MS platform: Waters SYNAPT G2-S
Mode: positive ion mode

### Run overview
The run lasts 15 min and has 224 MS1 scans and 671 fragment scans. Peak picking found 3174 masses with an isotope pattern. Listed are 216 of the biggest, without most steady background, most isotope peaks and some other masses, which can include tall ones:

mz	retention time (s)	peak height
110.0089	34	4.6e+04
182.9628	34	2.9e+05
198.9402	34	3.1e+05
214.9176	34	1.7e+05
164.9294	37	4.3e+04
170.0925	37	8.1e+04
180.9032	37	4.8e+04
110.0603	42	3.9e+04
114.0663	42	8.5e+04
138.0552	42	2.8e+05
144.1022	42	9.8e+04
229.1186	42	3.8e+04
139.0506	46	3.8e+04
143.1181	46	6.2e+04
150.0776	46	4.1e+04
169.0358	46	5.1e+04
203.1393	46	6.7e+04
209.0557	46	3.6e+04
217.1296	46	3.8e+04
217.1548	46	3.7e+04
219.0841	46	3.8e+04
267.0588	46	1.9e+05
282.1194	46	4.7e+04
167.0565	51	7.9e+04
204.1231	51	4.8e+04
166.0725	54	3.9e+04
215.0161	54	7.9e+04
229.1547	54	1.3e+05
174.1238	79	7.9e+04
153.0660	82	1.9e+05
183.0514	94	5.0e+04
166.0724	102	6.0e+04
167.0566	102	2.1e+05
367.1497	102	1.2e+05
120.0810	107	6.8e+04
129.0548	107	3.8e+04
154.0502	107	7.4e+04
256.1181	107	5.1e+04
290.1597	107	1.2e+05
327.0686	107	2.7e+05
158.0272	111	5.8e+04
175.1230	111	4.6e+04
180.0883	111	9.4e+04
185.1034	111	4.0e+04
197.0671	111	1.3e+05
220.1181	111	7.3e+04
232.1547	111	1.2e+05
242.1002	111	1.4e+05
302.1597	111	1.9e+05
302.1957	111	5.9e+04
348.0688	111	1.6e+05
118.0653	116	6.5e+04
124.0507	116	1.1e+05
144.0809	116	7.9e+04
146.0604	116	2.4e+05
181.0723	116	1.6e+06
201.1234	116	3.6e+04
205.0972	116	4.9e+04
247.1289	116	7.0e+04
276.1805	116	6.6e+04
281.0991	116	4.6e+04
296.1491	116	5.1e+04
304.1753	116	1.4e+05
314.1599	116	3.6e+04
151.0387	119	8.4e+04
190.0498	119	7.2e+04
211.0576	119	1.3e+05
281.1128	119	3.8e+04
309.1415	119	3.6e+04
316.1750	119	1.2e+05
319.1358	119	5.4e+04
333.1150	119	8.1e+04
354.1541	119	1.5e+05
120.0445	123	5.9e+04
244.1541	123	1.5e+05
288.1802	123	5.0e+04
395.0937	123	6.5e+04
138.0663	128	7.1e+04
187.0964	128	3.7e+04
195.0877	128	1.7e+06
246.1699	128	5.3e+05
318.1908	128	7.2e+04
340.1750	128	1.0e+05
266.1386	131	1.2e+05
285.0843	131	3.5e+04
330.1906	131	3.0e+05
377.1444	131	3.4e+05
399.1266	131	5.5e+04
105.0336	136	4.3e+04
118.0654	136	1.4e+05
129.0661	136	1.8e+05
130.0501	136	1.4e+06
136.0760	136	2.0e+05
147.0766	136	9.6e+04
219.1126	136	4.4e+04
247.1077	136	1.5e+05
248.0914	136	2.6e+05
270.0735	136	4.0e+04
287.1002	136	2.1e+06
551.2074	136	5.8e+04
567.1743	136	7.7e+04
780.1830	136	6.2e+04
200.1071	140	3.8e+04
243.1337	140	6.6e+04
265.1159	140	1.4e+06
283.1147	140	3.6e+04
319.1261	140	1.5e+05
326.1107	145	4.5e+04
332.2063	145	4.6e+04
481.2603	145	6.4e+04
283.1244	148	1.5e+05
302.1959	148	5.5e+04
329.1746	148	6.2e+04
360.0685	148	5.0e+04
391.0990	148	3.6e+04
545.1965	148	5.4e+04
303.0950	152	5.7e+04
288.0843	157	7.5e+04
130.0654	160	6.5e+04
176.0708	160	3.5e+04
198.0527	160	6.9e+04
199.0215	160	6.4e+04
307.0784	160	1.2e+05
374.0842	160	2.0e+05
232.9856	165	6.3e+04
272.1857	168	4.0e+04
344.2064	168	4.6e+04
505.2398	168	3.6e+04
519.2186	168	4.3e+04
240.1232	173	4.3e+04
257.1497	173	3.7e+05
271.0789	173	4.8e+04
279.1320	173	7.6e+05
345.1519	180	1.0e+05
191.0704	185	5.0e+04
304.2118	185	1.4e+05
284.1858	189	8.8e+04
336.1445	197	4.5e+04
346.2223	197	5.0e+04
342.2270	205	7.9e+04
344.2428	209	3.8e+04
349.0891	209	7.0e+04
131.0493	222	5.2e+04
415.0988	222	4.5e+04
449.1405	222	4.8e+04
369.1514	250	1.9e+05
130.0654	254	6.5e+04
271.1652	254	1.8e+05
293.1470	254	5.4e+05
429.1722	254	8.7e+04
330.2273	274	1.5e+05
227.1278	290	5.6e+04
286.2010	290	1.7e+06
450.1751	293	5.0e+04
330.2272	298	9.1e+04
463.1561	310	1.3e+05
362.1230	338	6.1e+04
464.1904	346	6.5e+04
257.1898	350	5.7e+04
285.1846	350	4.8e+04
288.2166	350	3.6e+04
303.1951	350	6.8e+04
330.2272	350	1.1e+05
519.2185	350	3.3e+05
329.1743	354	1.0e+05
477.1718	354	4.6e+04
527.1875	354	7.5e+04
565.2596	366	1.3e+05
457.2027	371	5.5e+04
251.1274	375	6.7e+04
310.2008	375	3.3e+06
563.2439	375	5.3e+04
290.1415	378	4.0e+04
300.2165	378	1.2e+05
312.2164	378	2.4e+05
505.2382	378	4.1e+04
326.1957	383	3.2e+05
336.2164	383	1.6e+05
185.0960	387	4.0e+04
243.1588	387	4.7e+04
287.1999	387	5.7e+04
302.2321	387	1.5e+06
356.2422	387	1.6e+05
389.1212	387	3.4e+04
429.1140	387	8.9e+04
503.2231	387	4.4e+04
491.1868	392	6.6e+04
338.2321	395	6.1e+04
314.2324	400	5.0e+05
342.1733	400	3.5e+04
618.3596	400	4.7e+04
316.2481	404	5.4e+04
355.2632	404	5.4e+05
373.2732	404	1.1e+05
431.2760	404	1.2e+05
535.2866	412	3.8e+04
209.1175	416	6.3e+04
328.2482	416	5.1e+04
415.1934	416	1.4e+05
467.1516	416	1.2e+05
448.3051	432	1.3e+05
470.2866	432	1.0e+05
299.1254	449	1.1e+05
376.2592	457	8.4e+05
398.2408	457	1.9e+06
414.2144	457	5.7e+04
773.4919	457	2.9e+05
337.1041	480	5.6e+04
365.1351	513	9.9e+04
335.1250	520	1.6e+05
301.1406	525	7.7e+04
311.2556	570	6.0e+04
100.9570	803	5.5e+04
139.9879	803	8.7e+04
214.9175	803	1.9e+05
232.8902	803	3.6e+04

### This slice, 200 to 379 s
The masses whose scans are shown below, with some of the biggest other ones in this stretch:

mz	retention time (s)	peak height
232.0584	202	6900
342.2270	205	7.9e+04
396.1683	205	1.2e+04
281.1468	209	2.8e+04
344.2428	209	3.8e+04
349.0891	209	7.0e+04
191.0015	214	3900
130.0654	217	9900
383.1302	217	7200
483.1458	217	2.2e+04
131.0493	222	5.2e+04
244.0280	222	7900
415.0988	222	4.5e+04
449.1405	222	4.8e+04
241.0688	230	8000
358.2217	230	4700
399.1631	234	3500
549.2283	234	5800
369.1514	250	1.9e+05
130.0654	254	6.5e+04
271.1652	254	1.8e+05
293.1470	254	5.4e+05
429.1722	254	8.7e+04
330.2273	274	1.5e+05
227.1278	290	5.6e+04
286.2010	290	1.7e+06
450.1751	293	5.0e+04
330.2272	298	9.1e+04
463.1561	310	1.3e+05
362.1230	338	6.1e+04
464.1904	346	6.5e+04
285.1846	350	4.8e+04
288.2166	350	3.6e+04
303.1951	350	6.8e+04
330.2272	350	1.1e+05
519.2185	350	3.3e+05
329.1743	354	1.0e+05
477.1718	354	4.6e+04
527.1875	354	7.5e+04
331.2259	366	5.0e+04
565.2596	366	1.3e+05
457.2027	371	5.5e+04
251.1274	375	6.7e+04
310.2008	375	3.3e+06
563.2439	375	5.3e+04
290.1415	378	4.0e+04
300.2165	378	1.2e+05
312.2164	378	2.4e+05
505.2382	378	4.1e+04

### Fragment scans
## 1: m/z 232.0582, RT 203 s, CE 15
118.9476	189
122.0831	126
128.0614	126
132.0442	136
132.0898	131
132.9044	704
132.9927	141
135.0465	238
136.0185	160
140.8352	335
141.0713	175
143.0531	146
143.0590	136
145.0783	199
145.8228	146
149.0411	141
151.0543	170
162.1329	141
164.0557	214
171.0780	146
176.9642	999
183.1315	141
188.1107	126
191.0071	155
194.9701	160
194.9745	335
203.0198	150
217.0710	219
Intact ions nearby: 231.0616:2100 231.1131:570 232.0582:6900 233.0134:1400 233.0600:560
Ion formula probably C10H11NNaO4+. Another ion of the same compound would help confirm this. Some main peaks are unassigned, so the spectrum may be mixed.

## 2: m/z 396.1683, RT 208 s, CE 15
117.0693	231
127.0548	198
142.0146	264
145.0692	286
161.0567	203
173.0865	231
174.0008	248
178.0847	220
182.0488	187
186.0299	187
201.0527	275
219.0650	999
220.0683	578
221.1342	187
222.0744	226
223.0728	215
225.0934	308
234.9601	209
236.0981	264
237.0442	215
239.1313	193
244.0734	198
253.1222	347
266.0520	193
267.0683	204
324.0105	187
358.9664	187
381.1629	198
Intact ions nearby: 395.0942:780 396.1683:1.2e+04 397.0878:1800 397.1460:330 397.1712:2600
Ion formula probably C16H30NO8S+. A better scan would help confirm this.

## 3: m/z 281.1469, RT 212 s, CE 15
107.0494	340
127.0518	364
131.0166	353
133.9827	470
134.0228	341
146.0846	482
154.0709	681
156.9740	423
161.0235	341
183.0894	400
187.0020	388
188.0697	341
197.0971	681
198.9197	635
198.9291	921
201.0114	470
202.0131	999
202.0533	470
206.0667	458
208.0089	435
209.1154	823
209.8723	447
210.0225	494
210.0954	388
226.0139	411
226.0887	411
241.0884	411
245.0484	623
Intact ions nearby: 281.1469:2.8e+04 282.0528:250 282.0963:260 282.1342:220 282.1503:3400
Ion formula probably C12H22N2NaO4+. Another ion of the same compound would help confirm this. Some main peaks are unassigned, so the spectrum may be mixed.

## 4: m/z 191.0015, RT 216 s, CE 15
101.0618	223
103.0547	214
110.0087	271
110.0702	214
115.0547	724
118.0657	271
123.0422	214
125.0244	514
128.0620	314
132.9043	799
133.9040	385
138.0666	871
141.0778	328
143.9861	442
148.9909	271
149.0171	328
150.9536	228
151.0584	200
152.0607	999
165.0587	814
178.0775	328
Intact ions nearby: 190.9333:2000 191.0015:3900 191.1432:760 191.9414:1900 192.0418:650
Small ions: 125.0244 C6H5O3+. The spectrum may be mixed.

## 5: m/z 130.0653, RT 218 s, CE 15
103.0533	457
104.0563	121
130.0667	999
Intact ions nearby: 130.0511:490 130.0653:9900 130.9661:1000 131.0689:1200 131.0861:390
Ion formula C9H8N+; adduct and structure open. A better scan would help confirm this.
Annotated peaks: 103.0533 C8H7+ loss of HCN; 130.0667 precursor

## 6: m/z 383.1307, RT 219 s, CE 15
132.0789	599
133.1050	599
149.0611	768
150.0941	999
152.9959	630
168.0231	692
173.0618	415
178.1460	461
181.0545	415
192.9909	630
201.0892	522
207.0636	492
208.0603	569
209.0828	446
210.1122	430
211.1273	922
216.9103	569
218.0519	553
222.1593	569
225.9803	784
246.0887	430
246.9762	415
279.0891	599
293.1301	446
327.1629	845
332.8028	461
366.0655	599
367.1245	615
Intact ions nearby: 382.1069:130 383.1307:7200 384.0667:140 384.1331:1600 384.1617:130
Ion formula probably C16H24NaO9+. A better scan would help confirm this. Some main peaks are unassigned, so the spectrum may be mixed.

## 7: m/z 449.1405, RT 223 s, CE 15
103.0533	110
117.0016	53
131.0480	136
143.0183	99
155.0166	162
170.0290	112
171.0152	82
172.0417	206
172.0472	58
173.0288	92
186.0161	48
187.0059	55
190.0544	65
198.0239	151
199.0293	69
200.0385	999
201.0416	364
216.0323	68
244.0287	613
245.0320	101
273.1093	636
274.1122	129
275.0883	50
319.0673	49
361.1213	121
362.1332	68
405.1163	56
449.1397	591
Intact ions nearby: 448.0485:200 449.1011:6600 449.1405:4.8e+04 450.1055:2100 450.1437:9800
Ion formula probably C20H26NaO10+. A better scan would help confirm this.

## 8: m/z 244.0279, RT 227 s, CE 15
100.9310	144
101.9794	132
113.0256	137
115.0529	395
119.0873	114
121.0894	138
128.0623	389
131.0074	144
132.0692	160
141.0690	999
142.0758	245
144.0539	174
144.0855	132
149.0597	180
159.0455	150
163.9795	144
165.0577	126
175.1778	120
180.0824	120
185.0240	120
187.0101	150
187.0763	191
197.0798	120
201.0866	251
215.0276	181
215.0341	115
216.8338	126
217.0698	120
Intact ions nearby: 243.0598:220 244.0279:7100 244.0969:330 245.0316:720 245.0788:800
Comes out with scan 7, whose fragments include this mass, so it may be a piece formed before the scan. From this scan alone: Candidate ion formulas, none certain: C11H12Cl2NO+, score 0.08.

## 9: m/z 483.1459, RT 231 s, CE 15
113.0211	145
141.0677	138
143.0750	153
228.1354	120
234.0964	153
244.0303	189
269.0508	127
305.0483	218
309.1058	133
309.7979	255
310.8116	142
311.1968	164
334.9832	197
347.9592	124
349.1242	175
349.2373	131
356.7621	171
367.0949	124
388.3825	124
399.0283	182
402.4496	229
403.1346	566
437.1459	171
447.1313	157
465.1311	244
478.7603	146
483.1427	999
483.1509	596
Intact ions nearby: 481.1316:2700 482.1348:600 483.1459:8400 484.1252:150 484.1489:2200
Ion formula probably C20H28NaO12+. A better scan would help confirm this.

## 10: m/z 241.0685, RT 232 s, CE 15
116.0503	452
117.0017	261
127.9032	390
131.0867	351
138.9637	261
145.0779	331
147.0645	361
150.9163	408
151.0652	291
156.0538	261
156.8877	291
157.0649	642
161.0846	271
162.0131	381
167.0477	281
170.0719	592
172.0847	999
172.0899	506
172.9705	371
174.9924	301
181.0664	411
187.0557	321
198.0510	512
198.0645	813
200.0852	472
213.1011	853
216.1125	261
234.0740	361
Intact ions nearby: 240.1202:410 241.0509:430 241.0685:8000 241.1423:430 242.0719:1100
Neutral losses: HNCO to 198.0645. Small ions: 116.0503 C8H6N+.

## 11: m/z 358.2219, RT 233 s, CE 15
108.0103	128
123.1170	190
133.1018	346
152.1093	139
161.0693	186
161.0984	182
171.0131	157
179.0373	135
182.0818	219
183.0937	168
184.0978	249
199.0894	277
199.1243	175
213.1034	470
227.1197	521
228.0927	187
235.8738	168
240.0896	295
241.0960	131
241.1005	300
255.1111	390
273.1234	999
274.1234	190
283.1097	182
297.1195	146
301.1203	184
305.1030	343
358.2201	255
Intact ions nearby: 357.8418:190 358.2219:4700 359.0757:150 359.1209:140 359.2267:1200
Small ions: 133.1018 C10H13+, 123.1170 C9H15+.

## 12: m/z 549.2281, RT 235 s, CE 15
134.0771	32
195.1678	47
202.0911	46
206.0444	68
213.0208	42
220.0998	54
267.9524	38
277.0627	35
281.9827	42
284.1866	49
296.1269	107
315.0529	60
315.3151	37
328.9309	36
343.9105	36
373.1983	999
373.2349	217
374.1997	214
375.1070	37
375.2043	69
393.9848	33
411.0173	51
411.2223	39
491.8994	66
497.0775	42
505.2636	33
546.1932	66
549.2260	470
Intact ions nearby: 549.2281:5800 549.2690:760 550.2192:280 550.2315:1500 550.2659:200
Ion formula probably C26H38NaO11+. A better scan would help confirm this.
Annotated peaks: 373.1983 C20H30NaO5+; 549.2260 precursor

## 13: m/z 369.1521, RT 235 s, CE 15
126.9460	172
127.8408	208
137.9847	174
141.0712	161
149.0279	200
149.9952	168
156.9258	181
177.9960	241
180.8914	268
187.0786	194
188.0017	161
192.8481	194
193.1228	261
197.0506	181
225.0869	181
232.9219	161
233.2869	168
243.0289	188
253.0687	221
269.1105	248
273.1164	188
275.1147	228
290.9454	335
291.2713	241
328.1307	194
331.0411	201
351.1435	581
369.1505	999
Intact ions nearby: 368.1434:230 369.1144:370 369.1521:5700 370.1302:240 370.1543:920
Ion formula probably C16H26NaO8+. A better scan would help confirm this. Some main peaks are unassigned, so the spectrum may be mixed.

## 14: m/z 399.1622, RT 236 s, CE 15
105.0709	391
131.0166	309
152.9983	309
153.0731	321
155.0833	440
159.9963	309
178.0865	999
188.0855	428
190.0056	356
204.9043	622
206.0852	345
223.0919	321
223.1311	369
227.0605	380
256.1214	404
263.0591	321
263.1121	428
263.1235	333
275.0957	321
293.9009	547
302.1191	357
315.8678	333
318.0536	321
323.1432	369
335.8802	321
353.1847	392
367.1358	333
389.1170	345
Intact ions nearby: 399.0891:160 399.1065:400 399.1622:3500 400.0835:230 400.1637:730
Neutral losses: CH4O to 367.1358, C6H8O6 to 223.1311. Small ions: 105.0709 C8H9+.

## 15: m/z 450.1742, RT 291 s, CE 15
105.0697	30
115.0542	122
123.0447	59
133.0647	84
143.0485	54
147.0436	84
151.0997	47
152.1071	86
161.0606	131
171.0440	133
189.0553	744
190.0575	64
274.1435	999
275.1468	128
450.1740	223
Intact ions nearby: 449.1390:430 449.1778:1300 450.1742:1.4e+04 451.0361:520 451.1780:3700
Ion C22H28NO9+, likely [M+H]+ of C22H27NO9; structure open. Likely class: Organooxygen compounds.
Annotated peaks: 115.0542 C9H7+; 123.0447 C7H7O2+; 133.0647 C9H9O+; 143.0485 C10H7O+; 147.0436 C9H7O2+; 152.1071 C9H14NO+; 161.0606 C10H9O2+; 171.0440 C11H7O2+; 189.0553 C11H9O3+; 274.1435 C16H20NO3+; 450.1740 precursor
Possible structures for C22H27NO9 [M+H]+ (probability): O=C(O)C1OC(Oc2cc(C=CC=CC(=O)N3CCCCC3)ccc2O)C(O)C(O)C1O 0.17; O=C(O)C1OC(Oc2ccc(C=CC=CC(=O)N3CCCCC3)cc2O)C(O)C(O)C1O (in silico) 0.06; not listed 0.77

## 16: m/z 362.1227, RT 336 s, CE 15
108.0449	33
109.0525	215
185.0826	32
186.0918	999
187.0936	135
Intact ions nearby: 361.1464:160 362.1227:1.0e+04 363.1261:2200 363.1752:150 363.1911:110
Ion C18H20NO7+, likely [M+H]+ of C18H19NO7; structure open.
Annotated peaks: 186.0918 C12H12NO+
Possible structures for C18H19NO7 [M+H]+ (probability): O=C(O)C1OC(Oc2ccc(Nc3ccccc3)cc2)C(O)C(O)C1O (in silico) 0.19; not listed 0.81

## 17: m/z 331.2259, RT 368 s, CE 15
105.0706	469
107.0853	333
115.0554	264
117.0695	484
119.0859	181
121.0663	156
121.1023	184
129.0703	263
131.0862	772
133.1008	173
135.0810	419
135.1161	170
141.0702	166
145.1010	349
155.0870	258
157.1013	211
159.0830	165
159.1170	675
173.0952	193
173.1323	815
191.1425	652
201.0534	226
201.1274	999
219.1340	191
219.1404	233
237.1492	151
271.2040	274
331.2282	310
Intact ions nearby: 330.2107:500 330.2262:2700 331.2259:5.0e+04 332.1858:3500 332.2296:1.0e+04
Ion formula C21H31O3+; adduct and structure open.
Annotated peaks: 105.0706 C8H9+; 107.0853 C8H11+; 115.0554 C9H7+; 117.0695 C9H9+; 119.0859 C9H11+; 121.0663 C8H9O+; 121.1023 C9H13+; 129.0703 C10H9+; 131.0862 C10H11+; 133.1008 C10H13+; 135.0810 C9H11O+; 135.1161 C10H15+; 141.0702 C11H9+; 145.1010 C11H13+; 155.0870 C12H11+; 157.1013 C12H13+; 159.1170 C12H15+; 173.0952 C12H13O+; 173.1323 C13H17+; 191.1425 C13H19O+; 201.1274 C14H17O+; 237.1492 C14H21O3+ loss of C7H10; 271.2040 C19H27O+ loss of C2H4O2; 331.2282 precursor

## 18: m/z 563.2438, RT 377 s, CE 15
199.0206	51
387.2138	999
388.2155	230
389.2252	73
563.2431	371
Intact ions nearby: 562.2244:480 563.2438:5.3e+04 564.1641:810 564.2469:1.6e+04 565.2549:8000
Ion C27H40NaO11+, likely [M+Na]+ of C27H40O11; structure open.
Annotated peaks: 199.0206 C6H8NaO6+; 387.2138 C21H32NaO5+; 563.2431 precursor
Possible structures for C27H40O11 [M+Na]+ (probability): Tetrahydroaldosterone-3-glucuronide, CC12CCC(OC3OC(C(=O)O)C(O)C(O)C3O)CC1CCC1C2C2CC3(C(O)O2)C(C(=O)CO)CCC13 0.16; CC12CCC(O)CC1CCC1C2C(=O)CC2(C)C1CCC2(O)C(=O)COC1OC(C(=O)O)C(O)C(O)C1O 0.12; not listed 0.72

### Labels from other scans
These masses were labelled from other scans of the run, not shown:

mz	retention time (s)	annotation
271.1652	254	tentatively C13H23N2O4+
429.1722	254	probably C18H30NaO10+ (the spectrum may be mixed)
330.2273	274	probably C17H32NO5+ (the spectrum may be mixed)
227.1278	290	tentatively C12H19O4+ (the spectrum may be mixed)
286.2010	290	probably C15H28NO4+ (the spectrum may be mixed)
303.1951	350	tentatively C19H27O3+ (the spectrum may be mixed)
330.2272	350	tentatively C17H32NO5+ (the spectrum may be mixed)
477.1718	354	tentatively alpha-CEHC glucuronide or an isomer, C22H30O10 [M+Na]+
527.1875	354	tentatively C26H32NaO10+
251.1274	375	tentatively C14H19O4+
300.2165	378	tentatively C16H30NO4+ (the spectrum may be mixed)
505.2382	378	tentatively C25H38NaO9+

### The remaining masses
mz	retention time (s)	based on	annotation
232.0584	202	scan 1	tentatively C10H11NNaO4+ (the spectrum may be mixed)
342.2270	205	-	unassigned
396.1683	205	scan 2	tentatively C16H30NO8S+
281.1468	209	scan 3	tentatively C12H22N2NaO4+ (the spectrum may be mixed)
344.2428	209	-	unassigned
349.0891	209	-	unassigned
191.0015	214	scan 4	unassigned
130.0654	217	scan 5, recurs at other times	probably C9H8N+ (perhaps background, or a peak's tail)
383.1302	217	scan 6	tentatively C16H24NaO9+ (the spectrum may be mixed)
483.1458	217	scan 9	tentatively C20H28NaO12+
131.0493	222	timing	probably an in-source fragment of the molecule that gives 449.1405 (tentatively C20H26NaO10+)
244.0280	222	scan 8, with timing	probably an in-source fragment of the molecule that gives 449.1405 (tentatively C20H26NaO10+)
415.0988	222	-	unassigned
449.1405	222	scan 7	tentatively C20H26NaO10+
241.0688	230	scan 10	unassigned
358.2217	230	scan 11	unassigned
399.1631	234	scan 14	unassigned
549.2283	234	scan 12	tentatively C26H38NaO11+
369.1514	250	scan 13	tentatively C16H26NaO8+ (the spectrum may be mixed)
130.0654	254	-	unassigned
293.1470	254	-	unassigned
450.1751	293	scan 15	probably C22H27NO9 [M+H]+
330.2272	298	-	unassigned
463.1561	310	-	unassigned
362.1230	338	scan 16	probably C18H19NO7 [M+H]+
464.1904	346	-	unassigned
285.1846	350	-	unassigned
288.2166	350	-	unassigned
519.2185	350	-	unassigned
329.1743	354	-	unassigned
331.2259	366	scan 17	C21H31O3+
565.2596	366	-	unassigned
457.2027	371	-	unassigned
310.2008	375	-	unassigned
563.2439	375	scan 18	probably C27H40O11 [M+Na]+
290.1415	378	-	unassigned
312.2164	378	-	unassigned